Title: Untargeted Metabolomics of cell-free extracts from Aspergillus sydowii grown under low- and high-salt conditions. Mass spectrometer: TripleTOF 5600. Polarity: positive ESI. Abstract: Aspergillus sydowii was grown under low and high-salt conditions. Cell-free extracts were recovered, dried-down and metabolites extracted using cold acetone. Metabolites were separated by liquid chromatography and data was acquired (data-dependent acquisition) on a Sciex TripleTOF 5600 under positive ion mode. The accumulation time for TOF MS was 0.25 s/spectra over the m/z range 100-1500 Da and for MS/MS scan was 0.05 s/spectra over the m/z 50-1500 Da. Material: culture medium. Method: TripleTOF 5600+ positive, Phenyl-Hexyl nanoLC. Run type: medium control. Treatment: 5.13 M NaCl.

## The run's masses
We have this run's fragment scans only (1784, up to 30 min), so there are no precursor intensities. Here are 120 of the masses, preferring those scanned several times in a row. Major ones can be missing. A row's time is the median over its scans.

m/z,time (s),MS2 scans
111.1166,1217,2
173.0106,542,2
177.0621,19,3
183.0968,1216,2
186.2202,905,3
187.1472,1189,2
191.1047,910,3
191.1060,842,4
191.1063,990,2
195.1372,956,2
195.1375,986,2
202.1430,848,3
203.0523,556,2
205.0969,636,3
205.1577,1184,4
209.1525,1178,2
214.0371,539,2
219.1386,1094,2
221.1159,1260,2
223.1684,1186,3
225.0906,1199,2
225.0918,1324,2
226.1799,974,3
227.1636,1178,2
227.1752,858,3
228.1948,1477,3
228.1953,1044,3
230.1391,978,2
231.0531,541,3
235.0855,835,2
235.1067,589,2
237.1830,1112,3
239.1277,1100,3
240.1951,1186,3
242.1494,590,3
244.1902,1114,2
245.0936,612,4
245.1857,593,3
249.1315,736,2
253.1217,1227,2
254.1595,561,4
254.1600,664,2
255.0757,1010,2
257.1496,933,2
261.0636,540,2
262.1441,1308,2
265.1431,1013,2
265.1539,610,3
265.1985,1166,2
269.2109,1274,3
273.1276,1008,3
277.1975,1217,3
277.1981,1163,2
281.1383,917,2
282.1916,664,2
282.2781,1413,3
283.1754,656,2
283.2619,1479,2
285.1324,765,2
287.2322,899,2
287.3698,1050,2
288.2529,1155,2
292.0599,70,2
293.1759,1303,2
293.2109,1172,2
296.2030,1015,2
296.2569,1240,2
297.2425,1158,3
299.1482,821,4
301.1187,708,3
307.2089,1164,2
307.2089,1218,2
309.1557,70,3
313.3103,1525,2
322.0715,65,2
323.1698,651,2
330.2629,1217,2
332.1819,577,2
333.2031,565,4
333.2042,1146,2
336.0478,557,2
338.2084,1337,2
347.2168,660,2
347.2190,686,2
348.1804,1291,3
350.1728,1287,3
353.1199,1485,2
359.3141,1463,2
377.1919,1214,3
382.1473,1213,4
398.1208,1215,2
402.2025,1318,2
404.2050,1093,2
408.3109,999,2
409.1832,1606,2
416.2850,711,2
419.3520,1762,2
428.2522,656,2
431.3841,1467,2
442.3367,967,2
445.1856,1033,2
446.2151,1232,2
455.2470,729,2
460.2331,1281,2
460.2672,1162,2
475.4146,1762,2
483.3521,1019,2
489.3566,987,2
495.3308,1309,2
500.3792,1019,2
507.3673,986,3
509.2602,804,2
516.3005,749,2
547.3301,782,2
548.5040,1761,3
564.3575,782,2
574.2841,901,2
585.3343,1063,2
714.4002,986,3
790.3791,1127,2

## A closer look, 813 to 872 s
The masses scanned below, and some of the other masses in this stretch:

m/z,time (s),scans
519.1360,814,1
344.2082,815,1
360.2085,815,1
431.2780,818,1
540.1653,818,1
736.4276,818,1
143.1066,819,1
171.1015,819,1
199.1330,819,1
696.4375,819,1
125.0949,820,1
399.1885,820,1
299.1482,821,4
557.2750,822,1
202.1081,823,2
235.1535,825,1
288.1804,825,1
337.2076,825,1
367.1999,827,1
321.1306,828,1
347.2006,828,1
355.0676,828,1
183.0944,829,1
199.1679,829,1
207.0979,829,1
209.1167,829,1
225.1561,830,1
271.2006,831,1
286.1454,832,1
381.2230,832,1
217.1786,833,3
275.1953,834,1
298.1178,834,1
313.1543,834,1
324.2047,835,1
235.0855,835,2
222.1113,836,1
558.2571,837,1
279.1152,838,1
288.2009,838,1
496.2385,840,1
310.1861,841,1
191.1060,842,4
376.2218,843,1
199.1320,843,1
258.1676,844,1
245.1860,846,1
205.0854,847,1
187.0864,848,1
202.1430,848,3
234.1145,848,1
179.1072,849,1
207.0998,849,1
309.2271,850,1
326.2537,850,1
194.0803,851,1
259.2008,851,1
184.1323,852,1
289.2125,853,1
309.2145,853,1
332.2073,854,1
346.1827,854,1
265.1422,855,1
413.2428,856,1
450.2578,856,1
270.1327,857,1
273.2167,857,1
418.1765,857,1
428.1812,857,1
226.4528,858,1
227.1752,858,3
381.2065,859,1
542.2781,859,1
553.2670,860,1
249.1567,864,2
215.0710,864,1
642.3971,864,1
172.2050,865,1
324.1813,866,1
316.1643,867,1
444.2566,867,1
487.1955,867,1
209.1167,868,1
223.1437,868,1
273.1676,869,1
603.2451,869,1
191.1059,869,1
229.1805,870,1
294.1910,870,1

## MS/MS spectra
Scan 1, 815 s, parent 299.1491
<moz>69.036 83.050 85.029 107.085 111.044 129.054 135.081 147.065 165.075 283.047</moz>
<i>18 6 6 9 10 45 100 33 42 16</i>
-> Ion C15H23O6+, likely [M+H]+ of C15H22O6; structure open. Estimated probability 0.93.
Candidates for C15H22O6 [M+H]+, with the chance of each: 7% Cc1ccc(C2OC(CO)C(O)C(C(O)CO)O2)cc1C | 3% CCC1(c2ccccc2)OC(C(O)CO)C(C(O)CO)O1 | 90% something else
Peak assignments: 83.050 C5H7O+ | 85.029 C4H5O2+ | 107.085 C8H11+ | 111.044 C6H7O2+ | 129.054 C6H9O3+ | 135.081 C9H11O+ | 147.065 C6H11O4+ | 165.075 C6H13O5+

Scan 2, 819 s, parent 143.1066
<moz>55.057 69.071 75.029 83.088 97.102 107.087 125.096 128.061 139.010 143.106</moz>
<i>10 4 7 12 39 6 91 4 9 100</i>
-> Composition C8H15O2+; not identified further. Another ion of the same compound would help confirm this. Estimated probability 0.95.
Peak assignments: 69.071 C5H9+ (C3H6O2 lost) | 97.102 C7H13+ (CH2O2 lost) | 107.087 C8H11+ (2 H2O lost) | 125.096 C8H13O+ (H2O lost) | 143.106 precursor

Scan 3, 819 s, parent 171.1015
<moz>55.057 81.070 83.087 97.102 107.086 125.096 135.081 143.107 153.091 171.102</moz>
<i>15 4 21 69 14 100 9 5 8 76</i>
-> Composition C9H15O3+; not identified further. Estimated probability 0.98.
Candidates for C9H14O3 [M+H]+, with the chance of each: 5% 3-butyl-3-methyloxolane-2,5-dione, CCCCC1(C)CC(=O)OC1=O | 5% 3,3,4,4-tetramethyloxane-2,6-dione, CC1(C)CC(=O)OC(=O)C1(C)C | 3% 3-methyl-3-propyloxane-2,6-dione, CCCC1(C)CCC(=O)OC1=O | 87% something else
Peak assignments: 81.070 C6H9+ (C3H6O3 lost) | 83.087 C6H11+ (C3H4O3 lost) | 97.102 C7H13+ (C2H2O3 lost) | 107.086 C8H11+ (CH2O2 + H2O lost) | 125.096 C8H13O+ (CH2O2 lost) | 135.081 C9H11O+ (2 H2O lost) | 143.107 C8H15O2+ (CO lost) | 153.091 C9H13O2+ (H2O lost) | 171.102 precursor

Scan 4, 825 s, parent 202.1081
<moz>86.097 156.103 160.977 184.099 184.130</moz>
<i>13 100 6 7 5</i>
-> Composition C9H16NO4+; not identified further. Estimated probability 1.00. Class: Carboxylic acids and derivatives.
Peak assignments: 86.097 C5H12N+ | 156.103 C8H14NO2+ (CH2O2 lost) | 184.099 C9H14NO3+ (H2O lost)

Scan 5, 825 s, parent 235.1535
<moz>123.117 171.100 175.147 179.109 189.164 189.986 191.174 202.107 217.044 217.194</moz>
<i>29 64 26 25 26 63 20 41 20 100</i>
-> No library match. Formula: undetermined.

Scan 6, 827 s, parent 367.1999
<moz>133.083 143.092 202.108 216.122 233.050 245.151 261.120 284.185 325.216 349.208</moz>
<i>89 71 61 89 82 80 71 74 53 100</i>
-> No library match. Formula: undetermined.

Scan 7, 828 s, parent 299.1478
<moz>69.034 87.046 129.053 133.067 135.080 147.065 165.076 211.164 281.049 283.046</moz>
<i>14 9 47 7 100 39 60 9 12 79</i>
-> Ion C15H23O6+, likely [M+H]+ of C15H22O6; structure open. Estimated probability 0.91.
Candidates for C15H22O6 [M+H]+, with the chance of each: 7% Cc1ccc(C2OC(CO)C(O)C(C(O)CO)O2)cc1C | 3% CCC1(c2ccccc2)OC(C(O)CO)C(C(O)CO)O1 | 90% something else
Peak assignments: 69.034 C4H5O+ | 129.053 C6H9O3+ | 135.080 C9H11O+ | 147.065 C6H11O4+ | 165.076 C6H13O5+

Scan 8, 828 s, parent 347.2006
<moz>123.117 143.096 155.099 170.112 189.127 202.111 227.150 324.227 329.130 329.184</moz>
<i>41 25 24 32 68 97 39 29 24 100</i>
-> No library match. Formula: undetermined.

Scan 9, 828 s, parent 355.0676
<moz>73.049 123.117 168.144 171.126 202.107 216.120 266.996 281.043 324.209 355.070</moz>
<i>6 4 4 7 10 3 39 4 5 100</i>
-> Reads as siloxane background ion. A better scan would help confirm this. Estimated probability 0.92.

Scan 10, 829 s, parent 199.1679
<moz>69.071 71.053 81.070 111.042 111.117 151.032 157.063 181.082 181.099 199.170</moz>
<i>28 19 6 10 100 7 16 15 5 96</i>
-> Composition C12H23O2+; not identified further. Estimated probability 0.92.
Peak assignments: 69.071 C5H9+ | 81.070 C6H9+ | 111.117 C8H15+ (C4H8O2 lost) | 199.170 precursor

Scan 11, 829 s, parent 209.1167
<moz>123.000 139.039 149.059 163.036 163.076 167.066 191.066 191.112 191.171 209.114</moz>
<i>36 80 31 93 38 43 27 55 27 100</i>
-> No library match. Formula: undetermined. Losses from the precursor: C2H6O to 163.076.

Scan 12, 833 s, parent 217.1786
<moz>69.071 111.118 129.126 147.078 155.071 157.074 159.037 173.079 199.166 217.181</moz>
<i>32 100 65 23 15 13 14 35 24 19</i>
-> Ion C12H25O3+, likely [M+H]+ of C12H24O3; structure open. Estimated probability 0.93.
Candidates for C12H24O3 [M+H]+, with the chance of each: 20% CC(C)C(=O)OCC(C)(C)C(O)C(C)C | 3% 3-hydroxy-2,4,4-trimethylpentyl 2-methylpropanoate, CC(C)C(=O)OCC(C)C(O)C(C)(C)C | 3% Propanoic acid, 2-methyl-, 2-ethyl-3-hydroxyhexyl ester, CCCC(O)C(CC)COC(=O)C(C)C | 74% something else
Peak assignments: 69.071 C5H9+ | 111.118 C8H15+ | 129.126 C8H17O+ (C4H8O2 lost) | 217.181 precursor

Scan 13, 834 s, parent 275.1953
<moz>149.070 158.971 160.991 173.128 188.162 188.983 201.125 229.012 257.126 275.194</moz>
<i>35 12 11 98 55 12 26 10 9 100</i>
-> Ion C13H27N2O4+, likely [M+H]+ of C13H26N2O4; structure open. Estimated probability 0.95. Class: Carboxylic acids and derivatives.
Candidates for C13H26N2O4 [M+H]+, with the chance of each: 23% CCCCOC(=O)C(CC(C)C)NC(=O)C(N)CO | 77% something else
Peak assignments: 149.070 C8H9N2O+ | 173.128 C8H17N2O2+ | 201.125 C9H17N2O3+ (C4H10O lost) | 275.194 precursor

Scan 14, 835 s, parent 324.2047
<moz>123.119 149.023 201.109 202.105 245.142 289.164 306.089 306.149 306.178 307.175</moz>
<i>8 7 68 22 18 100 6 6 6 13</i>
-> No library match. Formula: undetermined.

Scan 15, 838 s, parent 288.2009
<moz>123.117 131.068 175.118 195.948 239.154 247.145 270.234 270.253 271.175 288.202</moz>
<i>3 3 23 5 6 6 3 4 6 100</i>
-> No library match. Formula: undetermined. Losses from the precursor: NH3 to 271.175. By mass alone: 123.117 C9H15+.

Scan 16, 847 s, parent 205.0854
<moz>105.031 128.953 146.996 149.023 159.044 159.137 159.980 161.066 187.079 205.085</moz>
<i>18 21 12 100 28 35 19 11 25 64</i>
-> Best ion formula, uncertain: C12H13O3+.

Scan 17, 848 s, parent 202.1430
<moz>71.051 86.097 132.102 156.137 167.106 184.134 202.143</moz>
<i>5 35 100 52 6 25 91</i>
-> Ion C10H20NO3+, likely [M+H]+ of C10H19NO3; structure open. Estimated probability 0.83. Class: Carboxylic acids and derivatives.
Candidates for C10H19NO3 [M+H]+, with the chance of each: 6% 3-methyl-2-(2-methylpropanoylamino)pentanoic acid, CCC(C)C(NC(=O)C(C)C)C(=O)O | 4% C4:0 N-Acyl Leucine, CCCC(=O)NC(CC(C)C)C(=O)O | 90% something else
Peak assignments: 86.097 C5H12N+ | 132.102 C6H14NO2+ (C4H6O lost) | 156.137 C9H18NO+ (CH2O2 lost) | 167.106 C10H15O2+ (H2O + NH3 lost) | 184.134 C10H18NO2+ (H2O lost) | 202.143 precursor

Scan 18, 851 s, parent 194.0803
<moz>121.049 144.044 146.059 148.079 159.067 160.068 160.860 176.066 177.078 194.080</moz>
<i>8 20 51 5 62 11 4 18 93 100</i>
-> Ion C10H12NO3+, likely [M+H]+ of C10H11NO3; structure open. Estimated probability 0.71.
Peak assignments: 144.044 C9H6NO+ | 146.059 C9H8NO+ (CH4O2 lost) | 194.080 precursor

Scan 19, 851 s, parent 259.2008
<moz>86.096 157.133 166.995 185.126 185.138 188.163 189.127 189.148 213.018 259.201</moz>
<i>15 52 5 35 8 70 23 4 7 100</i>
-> Ion C13H27N2O3+, likely [M+H]+ of C13H26N2O3; structure open. Estimated probability 0.96. Class: Carboxylic acids and derivatives.
Peak assignments: 86.096 C5H12N+ | 157.133 C8H17N2O+ | 188.163 C10H22NO2+ (C3H5NO lost) | 189.148 C10H21O3+ (C3H6N2 lost) | 259.201 precursor

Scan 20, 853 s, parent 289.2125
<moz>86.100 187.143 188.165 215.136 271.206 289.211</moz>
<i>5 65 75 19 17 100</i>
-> Ion C14H29N2O4+, likely [M+H]+ of C14H28N2O4; structure open. Estimated probability 0.99. Class: Carboxylic acids and derivatives.
Peak assignments: 187.143 C9H19N2O2+ | 188.165 C10H22NO2+ | 289.211 precursor

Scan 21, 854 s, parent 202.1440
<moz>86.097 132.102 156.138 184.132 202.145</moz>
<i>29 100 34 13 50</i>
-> Composition C10H20NO3+; not identified further. Estimated probability 0.92. Class: Carboxylic acids and derivatives.
Peak assignments: 86.097 C5H12N+ | 132.102 C6H14NO2+ (C4H6O lost) | 156.138 C9H18NO+ (CH2O2 lost) | 184.132 C10H18NO2+ (H2O lost) | 202.145 precursor

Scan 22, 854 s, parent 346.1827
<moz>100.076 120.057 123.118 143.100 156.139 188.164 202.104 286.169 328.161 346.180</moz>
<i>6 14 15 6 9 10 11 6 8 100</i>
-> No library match. Formula: undetermined. By mass alone: 123.118 C9H15+.

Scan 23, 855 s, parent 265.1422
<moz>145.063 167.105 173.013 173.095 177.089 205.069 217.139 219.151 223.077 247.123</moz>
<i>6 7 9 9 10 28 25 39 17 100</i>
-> Composition C15H21O4+; not identified further. A better scan would help confirm this. Much of the strong signal is not assigned to this ion.

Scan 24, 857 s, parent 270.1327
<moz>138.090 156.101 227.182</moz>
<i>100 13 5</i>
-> Best ion formula, uncertain: C13H20NO5+. Estimated probability 0.57.
Peak assignments: 138.090 C8H12NO+ | 156.101 C8H14NO2+

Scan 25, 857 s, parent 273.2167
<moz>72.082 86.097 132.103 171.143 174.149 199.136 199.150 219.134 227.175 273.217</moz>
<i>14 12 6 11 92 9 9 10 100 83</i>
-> Ion C14H29N2O3+, likely [M+H]+ of C14H28N2O3; structure open. Estimated probability 0.75. Class: Carboxylic acids and derivatives.
Candidates for C14H28N2O3 [M+H]+, with the chance of each: 10% CCCCOC(=O)C(NC(=O)C(N)C(C)C)C(C)C (in silico) | 90% something else
Peak assignments: 72.082 C4H10N+ | 86.097 C5H12N+ | 132.103 C6H14NO2+ | 174.149 C9H20NO2+ (C5H9NO lost) | 227.175 C12H23N2O2+ (C2H6O lost) | 273.217 precursor

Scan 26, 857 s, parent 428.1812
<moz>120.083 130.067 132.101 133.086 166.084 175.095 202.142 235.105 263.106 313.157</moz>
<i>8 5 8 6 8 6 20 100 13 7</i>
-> [M+H]+ of C22H25N3O6; probably Asp-Phe-Phe, NC(CC(=O)O)C(=O)NC(Cc1ccccc1)C(=O)NC(Cc1ccccc1)C(=O)O or a near isomer. Estimated probability 0.72. Class: Polypeptides.
Peak assignments: 132.101 C6H14NO2+ | 202.142 C10H20NO3+ | 263.106 C18H15O2+

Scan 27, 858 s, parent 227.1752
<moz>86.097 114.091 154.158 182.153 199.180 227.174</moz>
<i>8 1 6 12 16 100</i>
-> Composition C12H23N2O2+; not identified further. Estimated probability 1.00. Class: Carboxylic acids and derivatives. Possibly formed in the source.
Peak assignments: 86.097 C5H12N+ | 114.091 C6H12NO+ | 154.158 C10H20N+ (C2H3NO2 lost) | 182.153 C11H20NO+ (CH3NO lost) | 199.180 C11H23N2O+ (CO lost) | 227.174 precursor

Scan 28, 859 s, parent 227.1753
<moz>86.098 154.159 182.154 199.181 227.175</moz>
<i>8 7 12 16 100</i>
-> Composition C12H23N2O2+; not identified further. Estimated probability 1.00. Class: Carboxylic acids and derivatives. Possibly formed in the source.
Peak assignments: 86.098 C5H12N+ | 154.159 C10H20N+ (C2H3NO2 lost) | 182.154 C11H20NO+ (CH3NO lost) | 199.181 C11H23N2O+ (CO lost) | 227.175 precursor

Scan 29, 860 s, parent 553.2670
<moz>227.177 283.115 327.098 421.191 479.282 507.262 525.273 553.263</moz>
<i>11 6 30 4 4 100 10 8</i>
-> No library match. Formula: undetermined. Losses from the precursor: CO to 525.273, CH2O2 to 507.262.

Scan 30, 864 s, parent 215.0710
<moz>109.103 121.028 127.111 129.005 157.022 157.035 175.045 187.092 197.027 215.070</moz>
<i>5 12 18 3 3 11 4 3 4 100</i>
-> Best ion formula, uncertain: C13H11O3+. A better scan would help confirm this.

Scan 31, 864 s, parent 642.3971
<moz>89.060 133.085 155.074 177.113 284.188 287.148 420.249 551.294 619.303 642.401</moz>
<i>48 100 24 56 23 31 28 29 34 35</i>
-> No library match. Formula: undetermined. By mass alone: 89.060 C4H9O2+. Possible markers: 89.060 (polyethylene glycol unit).

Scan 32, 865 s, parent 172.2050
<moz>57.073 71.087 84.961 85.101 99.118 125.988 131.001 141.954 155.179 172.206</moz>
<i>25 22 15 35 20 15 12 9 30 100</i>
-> Composition C11H26N+; not identified further.

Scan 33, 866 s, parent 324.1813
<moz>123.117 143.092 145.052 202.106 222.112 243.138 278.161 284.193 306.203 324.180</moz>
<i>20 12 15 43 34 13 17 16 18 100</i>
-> Best ion formula, uncertain: C17H26NO5+.

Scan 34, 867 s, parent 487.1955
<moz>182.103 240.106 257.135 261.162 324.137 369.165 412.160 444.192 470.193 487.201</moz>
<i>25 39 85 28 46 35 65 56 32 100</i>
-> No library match. Formula: undetermined. Losses from the precursor: HNCO to 444.192.

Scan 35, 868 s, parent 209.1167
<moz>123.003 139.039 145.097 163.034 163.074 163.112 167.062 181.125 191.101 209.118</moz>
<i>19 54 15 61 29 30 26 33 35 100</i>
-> Best ion formula, uncertain: C12H17O3+.

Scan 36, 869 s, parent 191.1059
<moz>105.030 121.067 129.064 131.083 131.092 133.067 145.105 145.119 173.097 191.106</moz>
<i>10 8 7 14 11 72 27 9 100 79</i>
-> Best ion formula, uncertain: C12H15O2+. Another ion of the same compound would help confirm this.

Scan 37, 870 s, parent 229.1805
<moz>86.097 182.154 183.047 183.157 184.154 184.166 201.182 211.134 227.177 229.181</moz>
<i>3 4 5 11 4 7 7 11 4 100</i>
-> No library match. Formula: undetermined.

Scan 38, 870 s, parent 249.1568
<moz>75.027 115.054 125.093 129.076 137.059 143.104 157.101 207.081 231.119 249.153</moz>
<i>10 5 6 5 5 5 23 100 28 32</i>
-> Best ion formula, uncertain: C12H22N2NaO2+. Another ion of the same compound would help confirm this.

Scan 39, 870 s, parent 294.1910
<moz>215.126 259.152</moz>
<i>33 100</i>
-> Ion C13H28NO6+, likely [M+NH4]+ of C13H24O6; structure open. Estimated probability 0.97.
Candidates for C13H24O6 [M+NH4]+, with the chance of each: 43% bis(2-hydroxyethyl) nonanedioate, O=C(CCCCCCCC(=O)OCCO)OCCO | 18% 9-[2-(2-hydroxyethoxy)ethoxy]-9-oxononanoic acid, O=C(O)CCCCCCCC(=O)OCCOCCO | 7% bis(2-hydroxyethyl) 2,2-di(propan-2-yl)propanedioate, CC(C)C(C(=O)OCCO)(C(=O)OCCO)C(C)C | 32% something else
Peak assignments: 215.126 C11H19O4+ | 259.152 C13H23O5+ (H2O + NH3 lost)

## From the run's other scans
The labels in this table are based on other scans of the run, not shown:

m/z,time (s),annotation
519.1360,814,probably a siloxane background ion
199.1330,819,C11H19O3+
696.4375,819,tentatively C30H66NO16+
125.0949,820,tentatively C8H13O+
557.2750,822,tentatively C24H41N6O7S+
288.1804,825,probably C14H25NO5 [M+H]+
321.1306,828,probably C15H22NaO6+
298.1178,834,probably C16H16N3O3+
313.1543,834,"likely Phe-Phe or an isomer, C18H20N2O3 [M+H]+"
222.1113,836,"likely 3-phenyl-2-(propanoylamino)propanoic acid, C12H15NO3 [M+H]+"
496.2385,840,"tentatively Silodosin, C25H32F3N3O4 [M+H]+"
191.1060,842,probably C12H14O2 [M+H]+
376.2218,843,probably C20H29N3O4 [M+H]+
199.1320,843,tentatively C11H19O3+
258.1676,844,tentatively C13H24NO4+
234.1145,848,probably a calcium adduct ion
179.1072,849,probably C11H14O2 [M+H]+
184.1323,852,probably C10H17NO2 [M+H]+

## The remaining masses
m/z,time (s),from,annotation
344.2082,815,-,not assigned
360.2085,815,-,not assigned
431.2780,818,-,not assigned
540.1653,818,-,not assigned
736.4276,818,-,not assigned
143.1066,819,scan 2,probably C8H15O2+
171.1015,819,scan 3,C9H15O3+
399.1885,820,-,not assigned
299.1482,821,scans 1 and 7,probably C15H22O6 [M+H]+
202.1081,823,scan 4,C9H16NO4+
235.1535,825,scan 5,not assigned
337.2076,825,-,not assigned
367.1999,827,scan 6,not assigned
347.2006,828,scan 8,not assigned
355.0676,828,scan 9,probably a siloxane background ion
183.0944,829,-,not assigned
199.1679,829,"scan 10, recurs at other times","C12H23O2+ (perhaps background, or a peak's tail)"
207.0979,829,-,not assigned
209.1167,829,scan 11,not assigned
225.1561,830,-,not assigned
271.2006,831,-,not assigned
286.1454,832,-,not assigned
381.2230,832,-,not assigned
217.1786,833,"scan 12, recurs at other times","probably C12H24O3 [M+H]+ (perhaps background, or a peak's tail)"
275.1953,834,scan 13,probably C13H26N2O4 [M+H]+
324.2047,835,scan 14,not assigned
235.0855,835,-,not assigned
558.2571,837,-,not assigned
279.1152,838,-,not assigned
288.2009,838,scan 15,not assigned
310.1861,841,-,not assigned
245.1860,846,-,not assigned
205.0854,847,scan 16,tentatively C12H13O3+
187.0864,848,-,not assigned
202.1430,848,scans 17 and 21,probably C10H19NO3 [M+H]+
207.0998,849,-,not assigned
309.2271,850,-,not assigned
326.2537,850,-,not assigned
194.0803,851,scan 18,probably C10H11NO3 [M+H]+
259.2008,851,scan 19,probably C13H26N2O3 [M+H]+
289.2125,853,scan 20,probably C14H28N2O4 [M+H]+
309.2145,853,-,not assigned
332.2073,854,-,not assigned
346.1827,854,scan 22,not assigned
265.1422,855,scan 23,probably C15H21O4+ (the spectrum may be mixed)
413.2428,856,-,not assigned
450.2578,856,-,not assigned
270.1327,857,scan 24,tentatively C13H20NO5+
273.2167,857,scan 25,probably C14H28N2O3 [M+H]+
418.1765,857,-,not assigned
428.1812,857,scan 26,"likely Asp-Phe-Phe or an isomer, C22H25N3O6 [M+H]+"
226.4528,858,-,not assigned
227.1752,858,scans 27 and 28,C12H23N2O2+
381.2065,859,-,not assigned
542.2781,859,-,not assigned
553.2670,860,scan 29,not assigned
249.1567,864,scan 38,tentatively C12H22N2NaO2+
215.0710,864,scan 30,tentatively C13H11O3+
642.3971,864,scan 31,not assigned
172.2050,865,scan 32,probably C11H26N+
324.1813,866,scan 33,tentatively C17H26NO5+
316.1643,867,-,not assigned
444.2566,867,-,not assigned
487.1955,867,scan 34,not assigned
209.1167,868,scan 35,tentatively C12H17O3+
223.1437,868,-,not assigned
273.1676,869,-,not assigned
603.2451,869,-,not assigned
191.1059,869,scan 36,tentatively C12H15O2+
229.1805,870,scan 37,not assigned
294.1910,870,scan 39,probably C13H24O6 [M+NH4]+